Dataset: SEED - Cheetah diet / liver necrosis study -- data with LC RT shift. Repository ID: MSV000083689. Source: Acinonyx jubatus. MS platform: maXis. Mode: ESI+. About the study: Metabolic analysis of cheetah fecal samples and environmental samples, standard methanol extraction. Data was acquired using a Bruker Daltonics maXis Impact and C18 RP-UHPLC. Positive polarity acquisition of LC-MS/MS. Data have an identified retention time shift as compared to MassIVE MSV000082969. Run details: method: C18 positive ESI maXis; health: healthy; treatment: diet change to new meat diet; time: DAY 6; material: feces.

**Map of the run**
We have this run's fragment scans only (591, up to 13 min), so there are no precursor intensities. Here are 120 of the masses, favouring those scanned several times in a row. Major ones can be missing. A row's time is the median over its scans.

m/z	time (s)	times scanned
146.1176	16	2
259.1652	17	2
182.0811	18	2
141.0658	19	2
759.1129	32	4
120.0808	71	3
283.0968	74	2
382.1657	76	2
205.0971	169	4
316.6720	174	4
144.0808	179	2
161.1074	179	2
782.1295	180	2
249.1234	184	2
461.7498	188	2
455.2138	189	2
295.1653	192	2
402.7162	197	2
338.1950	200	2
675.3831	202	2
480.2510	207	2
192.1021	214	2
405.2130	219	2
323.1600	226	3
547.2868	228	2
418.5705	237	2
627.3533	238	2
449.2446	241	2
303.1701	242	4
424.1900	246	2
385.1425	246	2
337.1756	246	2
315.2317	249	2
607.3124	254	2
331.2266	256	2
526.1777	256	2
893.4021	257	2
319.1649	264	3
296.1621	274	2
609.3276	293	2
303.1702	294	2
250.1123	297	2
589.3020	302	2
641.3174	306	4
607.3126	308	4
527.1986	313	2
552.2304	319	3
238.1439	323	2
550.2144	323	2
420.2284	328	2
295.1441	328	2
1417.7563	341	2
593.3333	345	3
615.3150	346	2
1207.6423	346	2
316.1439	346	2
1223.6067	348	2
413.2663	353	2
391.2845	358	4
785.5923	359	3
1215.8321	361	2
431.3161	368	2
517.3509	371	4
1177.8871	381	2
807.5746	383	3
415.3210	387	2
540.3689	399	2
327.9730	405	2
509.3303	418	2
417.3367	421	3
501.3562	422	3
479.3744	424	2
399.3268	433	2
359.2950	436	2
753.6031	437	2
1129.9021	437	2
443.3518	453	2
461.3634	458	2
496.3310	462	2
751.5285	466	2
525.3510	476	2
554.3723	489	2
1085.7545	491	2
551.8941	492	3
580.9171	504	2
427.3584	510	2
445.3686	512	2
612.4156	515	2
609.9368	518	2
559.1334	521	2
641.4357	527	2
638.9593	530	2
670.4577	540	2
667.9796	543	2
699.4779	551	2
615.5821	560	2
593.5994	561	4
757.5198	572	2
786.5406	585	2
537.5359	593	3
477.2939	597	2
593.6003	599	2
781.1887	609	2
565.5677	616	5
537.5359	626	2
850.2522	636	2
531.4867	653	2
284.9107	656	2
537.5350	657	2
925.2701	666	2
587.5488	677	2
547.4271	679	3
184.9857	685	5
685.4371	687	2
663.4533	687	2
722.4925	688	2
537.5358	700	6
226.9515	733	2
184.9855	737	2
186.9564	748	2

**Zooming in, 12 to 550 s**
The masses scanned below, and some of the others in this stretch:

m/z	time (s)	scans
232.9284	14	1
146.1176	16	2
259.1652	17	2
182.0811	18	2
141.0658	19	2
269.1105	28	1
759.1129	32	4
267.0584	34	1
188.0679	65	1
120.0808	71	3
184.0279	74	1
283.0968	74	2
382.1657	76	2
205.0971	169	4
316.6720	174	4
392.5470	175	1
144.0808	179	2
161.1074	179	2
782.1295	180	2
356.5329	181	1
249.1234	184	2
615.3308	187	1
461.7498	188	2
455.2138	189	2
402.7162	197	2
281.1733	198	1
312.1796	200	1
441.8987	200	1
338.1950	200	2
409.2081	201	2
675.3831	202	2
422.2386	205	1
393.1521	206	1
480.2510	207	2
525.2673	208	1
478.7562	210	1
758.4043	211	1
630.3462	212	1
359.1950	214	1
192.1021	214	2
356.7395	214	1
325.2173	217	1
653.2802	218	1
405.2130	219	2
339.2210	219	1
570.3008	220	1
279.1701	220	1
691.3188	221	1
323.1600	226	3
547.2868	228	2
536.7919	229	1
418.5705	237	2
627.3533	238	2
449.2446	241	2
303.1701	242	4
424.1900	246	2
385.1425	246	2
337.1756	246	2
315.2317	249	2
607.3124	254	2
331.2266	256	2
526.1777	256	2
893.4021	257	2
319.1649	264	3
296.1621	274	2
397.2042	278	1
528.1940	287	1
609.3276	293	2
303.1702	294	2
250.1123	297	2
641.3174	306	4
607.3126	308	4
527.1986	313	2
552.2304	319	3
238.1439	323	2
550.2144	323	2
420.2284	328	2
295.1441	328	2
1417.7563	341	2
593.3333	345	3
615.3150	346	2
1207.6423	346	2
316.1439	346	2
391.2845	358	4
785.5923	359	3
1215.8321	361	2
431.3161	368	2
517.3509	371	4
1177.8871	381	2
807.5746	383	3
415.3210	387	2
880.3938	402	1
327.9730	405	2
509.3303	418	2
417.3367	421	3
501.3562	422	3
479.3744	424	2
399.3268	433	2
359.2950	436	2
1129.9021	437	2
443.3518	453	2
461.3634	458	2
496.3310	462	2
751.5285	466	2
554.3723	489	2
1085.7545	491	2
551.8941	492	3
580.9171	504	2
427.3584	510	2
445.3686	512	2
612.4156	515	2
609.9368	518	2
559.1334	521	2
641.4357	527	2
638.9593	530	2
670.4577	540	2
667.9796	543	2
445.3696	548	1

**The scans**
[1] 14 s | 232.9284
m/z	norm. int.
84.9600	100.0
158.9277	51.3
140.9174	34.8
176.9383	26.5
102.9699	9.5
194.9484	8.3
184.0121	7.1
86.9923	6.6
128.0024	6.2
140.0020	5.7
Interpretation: Likely inorganic or metal-containing ion. Confidence 0.80.

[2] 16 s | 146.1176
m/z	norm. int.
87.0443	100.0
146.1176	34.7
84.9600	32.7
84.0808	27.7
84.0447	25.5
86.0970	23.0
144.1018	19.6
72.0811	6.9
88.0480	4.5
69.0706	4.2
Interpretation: Tentatively Acetylcholine, CC(=O)OCC[N+](C)(C)C (C7H16NO2, [M]+). Confidence 0.55.
Structure candidates for C7H16NO2 [M]+, most likely first:
- Acetylcholine, CC(=O)OCC[N+](C)(C)C, p=0.55
- Deoxycarnitine, C[N+](C)(C)CCCC(=O)O, p=0.09
- not listed, p=0.36
Assigned peaks:
- 69.0706 = C5H9+
- 72.0811 = C4H10N+
- 84.0447 = C4H6NO+
- 84.0808 = C5H10N+
- 86.0970 = C5H12N+
- 87.0443 = C4H7O2+
- 146.1176 = C7H16NO2+ precursor

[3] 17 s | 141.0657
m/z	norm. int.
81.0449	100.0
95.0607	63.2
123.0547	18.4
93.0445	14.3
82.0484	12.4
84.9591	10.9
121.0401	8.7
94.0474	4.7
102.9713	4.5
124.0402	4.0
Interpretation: Tentatively imidazole propionate, O=C(O)CCc1c[nH]cn1 (C6H8N2O2, [M+H]+). Confidence 0.69. Likely class: Azoles.
Structure candidates for C6H8N2O2 [M+H]+, most likely first:
- imidazole propionate, O=C(O)CCc1c[nH]cn1, p=0.69
- not listed, p=0.31
Assigned peaks:
- 81.0449 = C4H5N2+
- 93.0445 = C5H5N2+
- 95.0607 = C5H7N2+
- 123.0547 = C6H7N2O+

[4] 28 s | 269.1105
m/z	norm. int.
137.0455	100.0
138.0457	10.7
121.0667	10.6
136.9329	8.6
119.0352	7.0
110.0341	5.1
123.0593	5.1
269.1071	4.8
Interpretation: Small ions: 137.0455 C5H5N4O+, 119.0352 C5H3N4+.

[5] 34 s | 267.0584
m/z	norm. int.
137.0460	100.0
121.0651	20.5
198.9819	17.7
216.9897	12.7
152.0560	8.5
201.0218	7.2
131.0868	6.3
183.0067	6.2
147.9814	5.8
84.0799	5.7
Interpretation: Small ions: 137.0460 C5H5N4O+.

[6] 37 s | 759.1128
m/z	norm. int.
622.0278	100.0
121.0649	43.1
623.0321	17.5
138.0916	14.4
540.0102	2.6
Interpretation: Small ions: 138.0916 C8H12NO+, 121.0649 C8H9O+.

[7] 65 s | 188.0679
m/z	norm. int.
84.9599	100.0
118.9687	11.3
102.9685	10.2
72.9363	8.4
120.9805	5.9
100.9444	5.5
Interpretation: The ion is C9H11NNaO2+. This ion alone may not settle the call. Some main peaks are unassigned, so the spectrum may be mixed.

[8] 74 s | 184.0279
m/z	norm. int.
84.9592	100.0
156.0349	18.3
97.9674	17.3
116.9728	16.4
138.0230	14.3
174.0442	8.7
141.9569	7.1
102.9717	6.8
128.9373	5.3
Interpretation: Likely inorganic or metal-containing ion. Confidence 0.80.

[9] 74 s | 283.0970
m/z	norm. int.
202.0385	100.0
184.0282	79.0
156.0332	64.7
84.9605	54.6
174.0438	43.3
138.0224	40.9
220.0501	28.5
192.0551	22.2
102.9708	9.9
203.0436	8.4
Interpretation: Likely calcium adduct ion: CaC11H19N2O4+. Confidence 0.78.

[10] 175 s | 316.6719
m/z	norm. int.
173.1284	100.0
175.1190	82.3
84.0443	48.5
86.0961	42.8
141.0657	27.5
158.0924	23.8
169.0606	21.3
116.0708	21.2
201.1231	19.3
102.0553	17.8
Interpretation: Small ions: 116.0708 C5H10NO2+, 102.0553 C4H8NO2+, 86.0961 C5H12N+, 84.0443 C4H6NO+.

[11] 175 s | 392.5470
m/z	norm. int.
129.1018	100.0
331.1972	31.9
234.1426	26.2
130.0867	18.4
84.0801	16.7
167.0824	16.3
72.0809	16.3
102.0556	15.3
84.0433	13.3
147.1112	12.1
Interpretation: Small ions: 130.0867 C6H12NO2+, 129.1018 C6H13N2O+, 72.0809 C4H10N+.

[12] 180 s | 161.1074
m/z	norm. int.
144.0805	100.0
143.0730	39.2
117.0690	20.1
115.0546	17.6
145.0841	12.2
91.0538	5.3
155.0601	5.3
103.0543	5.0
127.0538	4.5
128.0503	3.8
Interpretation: Likely Tryptamine, NCCc1c[nH]c2ccccc12 (C10H12N2, [M+H]+). Confidence 0.83. Likely class: Indoles and derivatives.
Structure candidates for C10H12N2 [M+H]+, most likely first:
- Tryptamine, NCCc1c[nH]c2ccccc12, p=0.83
- not listed, p=0.17
Assigned peaks:
- 91.0538 = C7H7+
- 103.0543 = C8H7+
- 115.0546 = C9H7+
- 117.0690 = C9H9+
- 143.0730 = C10H9N+•
- 144.0805 = C10H10N+

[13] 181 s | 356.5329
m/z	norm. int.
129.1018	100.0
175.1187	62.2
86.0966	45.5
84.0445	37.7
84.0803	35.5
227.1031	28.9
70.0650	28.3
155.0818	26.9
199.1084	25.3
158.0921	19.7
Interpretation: Small ions: 155.0818 C7H11N2O2+, 129.1018 C6H13N2O+, 86.0966 C5H12N+, 84.0803 C5H10N+, 84.0445 C4H6NO+, 70.0650 C4H8N+.

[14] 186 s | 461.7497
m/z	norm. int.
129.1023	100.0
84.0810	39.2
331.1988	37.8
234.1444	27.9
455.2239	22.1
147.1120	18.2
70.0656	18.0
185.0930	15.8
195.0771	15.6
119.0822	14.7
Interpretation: Small ions: 129.1023 C6H13N2O+, 84.0810 C5H10N+, 70.0656 C4H8N+.

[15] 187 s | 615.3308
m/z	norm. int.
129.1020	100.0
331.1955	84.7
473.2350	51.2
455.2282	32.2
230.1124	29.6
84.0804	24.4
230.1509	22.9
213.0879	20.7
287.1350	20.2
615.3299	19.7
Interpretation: Small ions: 129.1020 C6H13N2O+, 84.0804 C5H10N+.

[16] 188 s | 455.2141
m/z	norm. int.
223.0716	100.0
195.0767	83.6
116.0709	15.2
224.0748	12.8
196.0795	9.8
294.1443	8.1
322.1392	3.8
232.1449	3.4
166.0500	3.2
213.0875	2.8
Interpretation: Ion formula probably C20H31N4O8+. This ion alone may not settle the call. Confidence 0.50.
Assigned peaks:
- 116.0709 = C5H10NO2+
- 195.0767 = C9H11N2O3+
- 223.0716 = C10H11N2O4+
- 294.1443 = C14H20N3O4+

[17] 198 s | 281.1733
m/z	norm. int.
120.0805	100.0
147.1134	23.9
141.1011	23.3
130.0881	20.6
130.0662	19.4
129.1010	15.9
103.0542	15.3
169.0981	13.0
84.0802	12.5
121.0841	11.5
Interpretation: Small ions: 120.0805 C8H10N+, 103.0542 C8H7+.

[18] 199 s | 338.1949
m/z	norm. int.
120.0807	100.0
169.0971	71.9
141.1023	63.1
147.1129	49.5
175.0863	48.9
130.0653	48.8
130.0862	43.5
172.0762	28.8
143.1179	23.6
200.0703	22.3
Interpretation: Small ions: 147.1129 C6H15N2O2+, 143.1179 C7H15N2O+, 141.1023 C7H13N2O+, 130.0862 C6H12NO2+, 130.0653 C9H8N+, 120.0807 C8H10N+.

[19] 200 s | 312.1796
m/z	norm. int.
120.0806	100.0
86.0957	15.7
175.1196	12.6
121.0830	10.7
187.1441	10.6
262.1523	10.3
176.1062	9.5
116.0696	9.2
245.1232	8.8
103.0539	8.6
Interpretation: Small ions: 120.0806 C8H10N+, 103.0539 C8H7+.

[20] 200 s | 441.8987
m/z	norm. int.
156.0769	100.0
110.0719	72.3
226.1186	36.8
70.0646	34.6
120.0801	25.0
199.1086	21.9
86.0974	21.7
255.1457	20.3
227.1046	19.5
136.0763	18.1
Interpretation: Small ions: 156.0769 C6H10N3O2+, 70.0646 C4H8N+.

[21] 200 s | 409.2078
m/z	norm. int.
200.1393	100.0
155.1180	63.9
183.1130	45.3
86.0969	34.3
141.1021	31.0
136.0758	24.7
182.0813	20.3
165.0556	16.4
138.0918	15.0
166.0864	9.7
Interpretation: Tentatively Asn-Leu-Tyr, CC(C)CC(NC(=O)C(N)CC(N)=O)C(=O)NC(Cc1ccc(O)cc1)C(=O)O or a related isomer (C19H28N4O6, [M+H]+). Confidence 0.52. Likely class: Polypeptides.
Structure candidates for C19H28N4O6 [M+H]+, most likely first:
- Asn-Leu-Tyr, CC(C)CC(NC(=O)C(N)CC(N)=O)C(=O)NC(Cc1ccc(O)cc1)C(=O)O, p=0.42
- Asn-Ile-Tyr, CCC(C)C(NC(=O)C(N)CC(N)=O)C(=O)NC(Cc1ccc(O)cc1)C(=O)O, p=0.10
- not listed, p=0.48
Assigned peaks:
- 86.0969 = C5H12N+
- 136.0758 = C8H10NO+
- 138.0918 = C8H12NO+
- 141.1021 = C7H13N2O+
- 155.1180 = C8H15N2O+
- 165.0556 = C9H9O3+
- 166.0864 = C9H12NO2+
- 182.0813 = C9H12NO3+
- 183.1130 = C9H15N2O2+
- 200.1393 = C9H18N3O2+

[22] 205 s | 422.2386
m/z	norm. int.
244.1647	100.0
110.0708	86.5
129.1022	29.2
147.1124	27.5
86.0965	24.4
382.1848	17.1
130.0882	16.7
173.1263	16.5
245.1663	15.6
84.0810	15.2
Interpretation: Small ions: 147.1124 C6H15N2O2+, 129.1022 C6H13N2O+, 110.0708 C5H8N3+, 86.0965 C5H12N+, 84.0810 C5H10N+.

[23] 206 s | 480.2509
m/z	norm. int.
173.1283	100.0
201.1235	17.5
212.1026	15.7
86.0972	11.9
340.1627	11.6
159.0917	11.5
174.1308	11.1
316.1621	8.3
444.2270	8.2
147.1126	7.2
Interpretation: Small ions: 173.1283 C8H17N2O2+, 159.0917 C10H11N2+, 147.1126 C6H15N2O2+.

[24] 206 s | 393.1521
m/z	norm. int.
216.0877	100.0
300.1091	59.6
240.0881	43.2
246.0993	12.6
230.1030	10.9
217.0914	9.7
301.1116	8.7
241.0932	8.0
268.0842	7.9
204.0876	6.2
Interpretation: Tentatively COC(=O)NC(C(=O)OC)C(O)Cc1c(C)nc2n(C)c3nc[nH]c3c(=O)n12 (C16H20N6O6, [M+H]+). Confidence 0.66. Likely class: Carboxylic acids and derivatives.
Structure candidates for C16H20N6O6 [M+H]+, most likely first:
- COC(=O)NC(C(=O)OC)C(O)Cc1c(C)nc2n(C)c3nc[nH]c3c(=O)n12, p=0.66
- COC(=O)NC(CC(O)c1c(C)nc2n(C)c3nc[nH]c3c(=O)n12)C(=O)OC (in silico), p=0.03
- not listed, p=0.31
Assigned peaks:
- 216.0877 = C10H10N5O+
- 240.0881 = C12H10N5O+
- 246.0993 = C11H12N5O2+
- 300.1091 = C14H14N5O3+

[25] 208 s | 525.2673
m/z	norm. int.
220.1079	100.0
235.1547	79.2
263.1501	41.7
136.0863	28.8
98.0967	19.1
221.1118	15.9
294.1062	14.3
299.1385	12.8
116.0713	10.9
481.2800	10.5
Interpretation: Small ions: 98.0967 C6H12N+.

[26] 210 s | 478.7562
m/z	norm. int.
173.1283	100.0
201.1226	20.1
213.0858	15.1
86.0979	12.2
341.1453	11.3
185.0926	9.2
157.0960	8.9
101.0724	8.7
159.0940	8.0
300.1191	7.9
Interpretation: Small ions: 173.1283 C8H17N2O2+.

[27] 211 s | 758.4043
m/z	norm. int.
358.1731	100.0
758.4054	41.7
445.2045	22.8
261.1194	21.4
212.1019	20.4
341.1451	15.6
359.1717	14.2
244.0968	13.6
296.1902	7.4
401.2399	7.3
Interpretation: Ion formula probably C32H56N9O12+. Confidence 0.67.
Assigned peaks:
- 212.1019 = C7H12N6O2+•
- 244.0968 = C14H14NO3+
- 261.1194 = C9H17N4O5+
- 445.2045 = C17H29N6O8+
- 758.4054 = C32H56N9O12+ precursor

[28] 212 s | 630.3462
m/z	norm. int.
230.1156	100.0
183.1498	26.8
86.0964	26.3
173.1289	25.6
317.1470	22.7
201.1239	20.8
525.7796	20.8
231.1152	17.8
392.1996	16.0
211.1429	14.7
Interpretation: C27H48N7O10+; most likely C27H47N7O10 as [M+H]+. No structure assigned. Confidence 0.90. Likely class: Polypeptides. This scan alone may not settle the call.
Assigned peaks:
- 86.0964 = C5H12N+
- 173.1289 = C8H17N2O2+
- 183.1498 = C10H19N2O+
- 201.1239 = C9H17N2O3+
- 211.1429 = C9H17N5O+•
- 230.1156 = C10H12N7+
- 317.1470 = C14H23NO7+•
- 392.1996 = C11H30N5O10+

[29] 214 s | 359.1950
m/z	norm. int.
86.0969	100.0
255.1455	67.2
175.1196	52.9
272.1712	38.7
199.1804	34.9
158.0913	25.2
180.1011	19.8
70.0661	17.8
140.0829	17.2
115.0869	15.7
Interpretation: Small ions: 115.0869 C5H11N2O+, 86.0969 C5H12N+.

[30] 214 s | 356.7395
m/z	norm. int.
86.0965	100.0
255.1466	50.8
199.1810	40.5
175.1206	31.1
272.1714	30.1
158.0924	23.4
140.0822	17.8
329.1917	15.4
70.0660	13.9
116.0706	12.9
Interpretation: Small ions: 140.0822 C6H10N3O+, 116.0706 C5H10NO2+, 86.0965 C5H12N+.

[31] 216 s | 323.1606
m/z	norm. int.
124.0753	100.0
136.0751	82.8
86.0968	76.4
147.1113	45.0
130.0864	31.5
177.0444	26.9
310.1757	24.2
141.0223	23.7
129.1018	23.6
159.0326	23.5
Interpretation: C16H23N2O5+; most likely C16H22N2O5 as [M+H]+. No structure assigned. Confidence 0.87.
Assigned peaks:
- 86.0968 = C5H12N+
- 124.0753 = C7H10NO+
- 129.1018 = C6H13N2O+
- 130.0864 = C6H12NO2+
- 136.0751 = C8H10NO+

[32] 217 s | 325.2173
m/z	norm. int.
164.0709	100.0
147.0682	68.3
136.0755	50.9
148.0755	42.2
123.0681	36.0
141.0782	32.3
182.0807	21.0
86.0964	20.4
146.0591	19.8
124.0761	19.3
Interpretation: Small ions: 124.0761 C7H10NO+, 86.0964 C5H12N+.

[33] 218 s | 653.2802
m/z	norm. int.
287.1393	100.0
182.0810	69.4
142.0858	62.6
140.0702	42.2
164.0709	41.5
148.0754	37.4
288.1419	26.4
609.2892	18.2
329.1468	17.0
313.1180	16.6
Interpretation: Ion formula probably C33H41N4O10+. Confidence 0.52.
Assigned peaks:
- 140.0702 = C7H10NO2+
- 142.0858 = C7H12NO2+
- 148.0754 = C9H10NO+
- 164.0709 = C9H10NO2+
- 182.0810 = C9H12NO3+
- 287.1393 = C16H19N2O3+
- 313.1180 = C17H17N2O4+

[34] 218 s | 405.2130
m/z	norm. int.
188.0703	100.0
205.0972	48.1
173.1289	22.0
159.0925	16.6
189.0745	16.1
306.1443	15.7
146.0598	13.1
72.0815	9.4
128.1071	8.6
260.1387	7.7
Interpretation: Likely CC(C)C(N)C(=O)NC(C(=O)NC(Cc1c[nH]c2ccccc12)C(=O)O)C(C)O or a close isomer (C20H28N4O5, [M+H]+). Confidence 0.73. Likely class: Polypeptides.
Assigned peaks:
- 72.0815 = C4H10N+
- 128.1071 = C7H14NO+
- 146.0598 = C9H8NO+
- 159.0925 = C10H11N2+
- 173.1289 = C8H17N2O2+
- 188.0703 = C11H10NO2+
- 205.0972 = C11H13N2O2+
- 260.1387 = C14H18N3O2+
- 306.1443 = C15H20N3O4+

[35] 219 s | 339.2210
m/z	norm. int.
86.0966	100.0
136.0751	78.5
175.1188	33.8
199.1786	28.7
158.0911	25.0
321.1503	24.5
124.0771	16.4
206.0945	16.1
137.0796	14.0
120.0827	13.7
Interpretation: Small ions: 86.0966 C5H12N+.

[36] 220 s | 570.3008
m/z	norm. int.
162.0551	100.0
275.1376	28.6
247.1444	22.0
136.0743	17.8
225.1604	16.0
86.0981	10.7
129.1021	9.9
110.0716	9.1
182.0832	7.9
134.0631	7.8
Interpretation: Small ions: 129.1021 C6H13N2O+, 110.0716 C5H8N3+.

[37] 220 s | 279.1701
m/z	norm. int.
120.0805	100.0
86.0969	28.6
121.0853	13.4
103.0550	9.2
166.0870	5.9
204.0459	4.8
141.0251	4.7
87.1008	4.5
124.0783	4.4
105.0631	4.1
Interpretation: Tentatively H-Phe-Leu-OH, CC(C)CC(NC(=O)C(N)Cc1ccccc1)C(=O)O or a related isomer (C15H22N2O3, [M+H]+). Confidence 0.54. Likely class: Carboxylic acids and derivatives.
Assigned peaks:
- 86.0969 = C5H12N+
- 103.0550 = C8H7+
- 120.0805 = C8H10N+
- 166.0870 = C9H12NO2+

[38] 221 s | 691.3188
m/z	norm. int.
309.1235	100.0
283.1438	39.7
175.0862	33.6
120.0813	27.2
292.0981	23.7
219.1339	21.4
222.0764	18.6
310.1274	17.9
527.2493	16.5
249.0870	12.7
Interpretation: Ion formula probably C33H47N4O12+. Confidence 0.71.
Assigned peaks:
- 120.0813 = C8H10N+
- 175.0862 = C10H11N2O+
- 219.1339 = C9H19N2O4+
- 222.0764 = C11H12NO4+
- 249.0870 = C12H13N2O4+
- 283.1438 = C17H19N2O2+
- 292.0981 = C6H18N3O10+
- 309.1235 = C18H17N2O3+

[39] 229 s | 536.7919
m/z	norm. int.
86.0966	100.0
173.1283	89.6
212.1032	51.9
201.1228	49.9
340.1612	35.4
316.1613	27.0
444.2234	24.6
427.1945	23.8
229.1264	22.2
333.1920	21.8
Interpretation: Small ions: 173.1283 C8H17N2O2+, 86.0966 C5H12N+.

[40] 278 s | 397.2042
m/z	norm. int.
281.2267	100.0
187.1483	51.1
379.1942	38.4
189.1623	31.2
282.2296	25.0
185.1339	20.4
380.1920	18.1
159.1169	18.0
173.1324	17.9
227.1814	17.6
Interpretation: C21H33O5S+; most likely C21H32O5S as [M+H]+. No structure assigned.

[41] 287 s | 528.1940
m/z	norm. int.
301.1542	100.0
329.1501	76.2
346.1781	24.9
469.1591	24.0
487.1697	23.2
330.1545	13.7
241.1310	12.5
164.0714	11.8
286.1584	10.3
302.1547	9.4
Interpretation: No annotation.

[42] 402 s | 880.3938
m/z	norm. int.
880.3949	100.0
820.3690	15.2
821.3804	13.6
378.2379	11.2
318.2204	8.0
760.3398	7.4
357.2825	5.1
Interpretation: Ion formula probably C54H55N3NaO7+.

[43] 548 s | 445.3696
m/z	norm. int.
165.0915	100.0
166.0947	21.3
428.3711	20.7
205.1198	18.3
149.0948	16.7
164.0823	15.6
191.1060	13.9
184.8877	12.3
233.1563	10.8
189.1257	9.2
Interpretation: Ion formula probably C29H49O3+. Confidence 0.72. Likely class: Prenol lipids.
Structure candidates for C29H48O3 [M+H]+, most likely first:
- Cc1c(C)c2c(c(C)c1O)CC(=O)C(C)(CCCC(C)CCCC(C)CCCC(C)C)O2, p=0.07
- Cc1c(C)c2c(c(C)c1O)CCC(C)(CCCC(C)CCCC(C)CCCC1(C)CO1)O2 (in silico), p=0.06
- Cc1c(C)c2c(c(C)c1O)CCC(C)(CCCC(C)CCCC(C)CCCC(C)C=O)O2 (in silico), p=0.05
- not listed, p=0.82
Assigned peaks:
- 164.0823 = C10H12O2+•
- 165.0915 = C10H13O2+
- 191.1060 = C12H15O2+

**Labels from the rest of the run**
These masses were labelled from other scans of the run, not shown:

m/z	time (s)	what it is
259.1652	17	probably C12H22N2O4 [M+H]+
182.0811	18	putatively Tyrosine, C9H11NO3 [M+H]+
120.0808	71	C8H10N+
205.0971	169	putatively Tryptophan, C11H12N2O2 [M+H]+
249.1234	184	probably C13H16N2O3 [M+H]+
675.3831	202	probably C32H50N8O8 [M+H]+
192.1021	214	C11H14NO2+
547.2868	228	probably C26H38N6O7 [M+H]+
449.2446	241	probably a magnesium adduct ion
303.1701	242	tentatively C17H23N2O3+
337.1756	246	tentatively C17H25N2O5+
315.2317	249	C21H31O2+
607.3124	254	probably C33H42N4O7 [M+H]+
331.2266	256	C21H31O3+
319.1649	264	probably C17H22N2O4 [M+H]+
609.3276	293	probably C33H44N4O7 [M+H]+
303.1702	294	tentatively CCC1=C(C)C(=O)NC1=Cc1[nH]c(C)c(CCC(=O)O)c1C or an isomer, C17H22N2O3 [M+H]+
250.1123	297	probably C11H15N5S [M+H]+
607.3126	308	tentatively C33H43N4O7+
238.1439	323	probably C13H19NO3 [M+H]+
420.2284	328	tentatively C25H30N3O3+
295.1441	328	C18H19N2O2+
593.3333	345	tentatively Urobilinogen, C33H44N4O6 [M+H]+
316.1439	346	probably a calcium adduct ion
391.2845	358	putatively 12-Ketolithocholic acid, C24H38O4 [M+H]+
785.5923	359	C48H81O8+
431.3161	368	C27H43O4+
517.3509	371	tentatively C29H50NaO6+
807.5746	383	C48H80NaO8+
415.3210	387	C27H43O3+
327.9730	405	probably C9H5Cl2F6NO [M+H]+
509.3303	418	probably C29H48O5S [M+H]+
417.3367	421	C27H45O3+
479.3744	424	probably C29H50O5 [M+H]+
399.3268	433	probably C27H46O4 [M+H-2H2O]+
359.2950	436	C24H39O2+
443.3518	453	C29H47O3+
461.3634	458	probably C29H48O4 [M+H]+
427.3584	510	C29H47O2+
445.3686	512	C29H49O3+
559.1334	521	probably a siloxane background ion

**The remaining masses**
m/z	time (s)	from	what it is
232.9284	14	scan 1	probably an inorganic or metal-containing ion
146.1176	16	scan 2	tentatively Acetylcholine, C7H16NO2 [M]+
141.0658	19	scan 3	tentatively imidazole propionate, C6H8N2O2 [M+H]+
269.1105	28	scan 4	no label
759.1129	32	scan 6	no label
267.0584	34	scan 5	no label
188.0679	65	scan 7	probably C9H11NNaO2+ (the spectrum may be mixed)
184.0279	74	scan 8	probably an inorganic or metal-containing ion
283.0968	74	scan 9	probably a calcium adduct ion
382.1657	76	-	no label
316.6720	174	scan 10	no label
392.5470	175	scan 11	no label
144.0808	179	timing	probably [M+H-NH3]+ of the molecule that gives 161.1074 (likely Tryptamine)
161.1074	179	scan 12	likely Tryptamine, C10H12N2 [M+H]+
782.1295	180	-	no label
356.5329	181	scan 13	no label
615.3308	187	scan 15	no label
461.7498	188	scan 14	no label
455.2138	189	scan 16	tentatively C20H31N4O8+
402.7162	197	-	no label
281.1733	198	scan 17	no label
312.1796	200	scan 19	no label
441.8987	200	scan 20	no label
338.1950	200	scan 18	no label
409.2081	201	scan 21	tentatively Asn-Leu-Tyr or an isomer, C19H28N4O6 [M+H]+
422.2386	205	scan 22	no label
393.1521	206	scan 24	tentatively COC(=O)NC(C(=O)OC)C(O)Cc1c(C)nc2n(C)c3nc[nH]c3c(=O)n12, C16H20N6O6 [M+H]+
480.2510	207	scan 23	no label
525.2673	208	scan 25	no label
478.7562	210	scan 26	no label
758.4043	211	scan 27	tentatively C32H56N9O12+
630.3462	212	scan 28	probably C27H47N7O10 [M+H]+
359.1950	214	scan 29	no label
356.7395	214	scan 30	no label
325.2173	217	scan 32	no label
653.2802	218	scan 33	tentatively C33H41N4O10+
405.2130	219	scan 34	likely CC(C)C(N)C(=O)NC(C(=O)NC(Cc1c[nH]c2ccccc12)C(=O)O)C(C)O or an isomer, C20H28N4O5 [M+H]+
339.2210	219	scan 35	no label
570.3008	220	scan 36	no label
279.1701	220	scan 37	tentatively H-Phe-Leu-OH or an isomer, C15H22N2O3 [M+H]+
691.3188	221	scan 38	tentatively C33H47N4O12+
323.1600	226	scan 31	probably C16H22N2O5 [M+H]+
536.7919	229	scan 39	no label
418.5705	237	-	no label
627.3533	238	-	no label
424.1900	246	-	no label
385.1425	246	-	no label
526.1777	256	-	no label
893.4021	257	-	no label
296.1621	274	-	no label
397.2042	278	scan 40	probably C21H32O5S [M+H]+
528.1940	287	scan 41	no label
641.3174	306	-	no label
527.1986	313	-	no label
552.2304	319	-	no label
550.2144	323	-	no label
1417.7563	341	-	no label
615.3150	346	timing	probably [M+Na]+ of the molecule that gives 593.3333 (tentatively Urobilinogen)
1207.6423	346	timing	probably [2M+Na]+ of the molecule that gives 593.3333 (tentatively Urobilinogen)
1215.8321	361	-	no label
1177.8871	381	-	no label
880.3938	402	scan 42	tentatively C54H55N3NaO7+
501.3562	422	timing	probably [M+Na]+ of the molecule that gives 479.3744 (C29H50O5)
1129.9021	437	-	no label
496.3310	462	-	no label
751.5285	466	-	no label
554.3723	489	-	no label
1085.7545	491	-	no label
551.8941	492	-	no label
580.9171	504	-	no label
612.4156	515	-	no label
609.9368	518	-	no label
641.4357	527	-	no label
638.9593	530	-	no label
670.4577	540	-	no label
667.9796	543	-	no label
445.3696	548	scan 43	tentatively C29H49O3+

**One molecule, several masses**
- At 179 s, 2 masses probably come from one molecule, likely Tryptamine (C10H12N2): 161.1074 [M+H]+ and 144.0808 [M+H-NH3]+.
- At 345 s, 3 masses probably come from one molecule, tentatively Urobilinogen (C33H44N4O6): 593.3333 [M+H]+, 615.3150 [M+Na]+ and 1207.6423 [2M+Na]+.
- At 424 s, 2 masses probably come from one molecule, C29H50O5: 479.3744 [M+H]+ and 501.3562 [M+Na]+.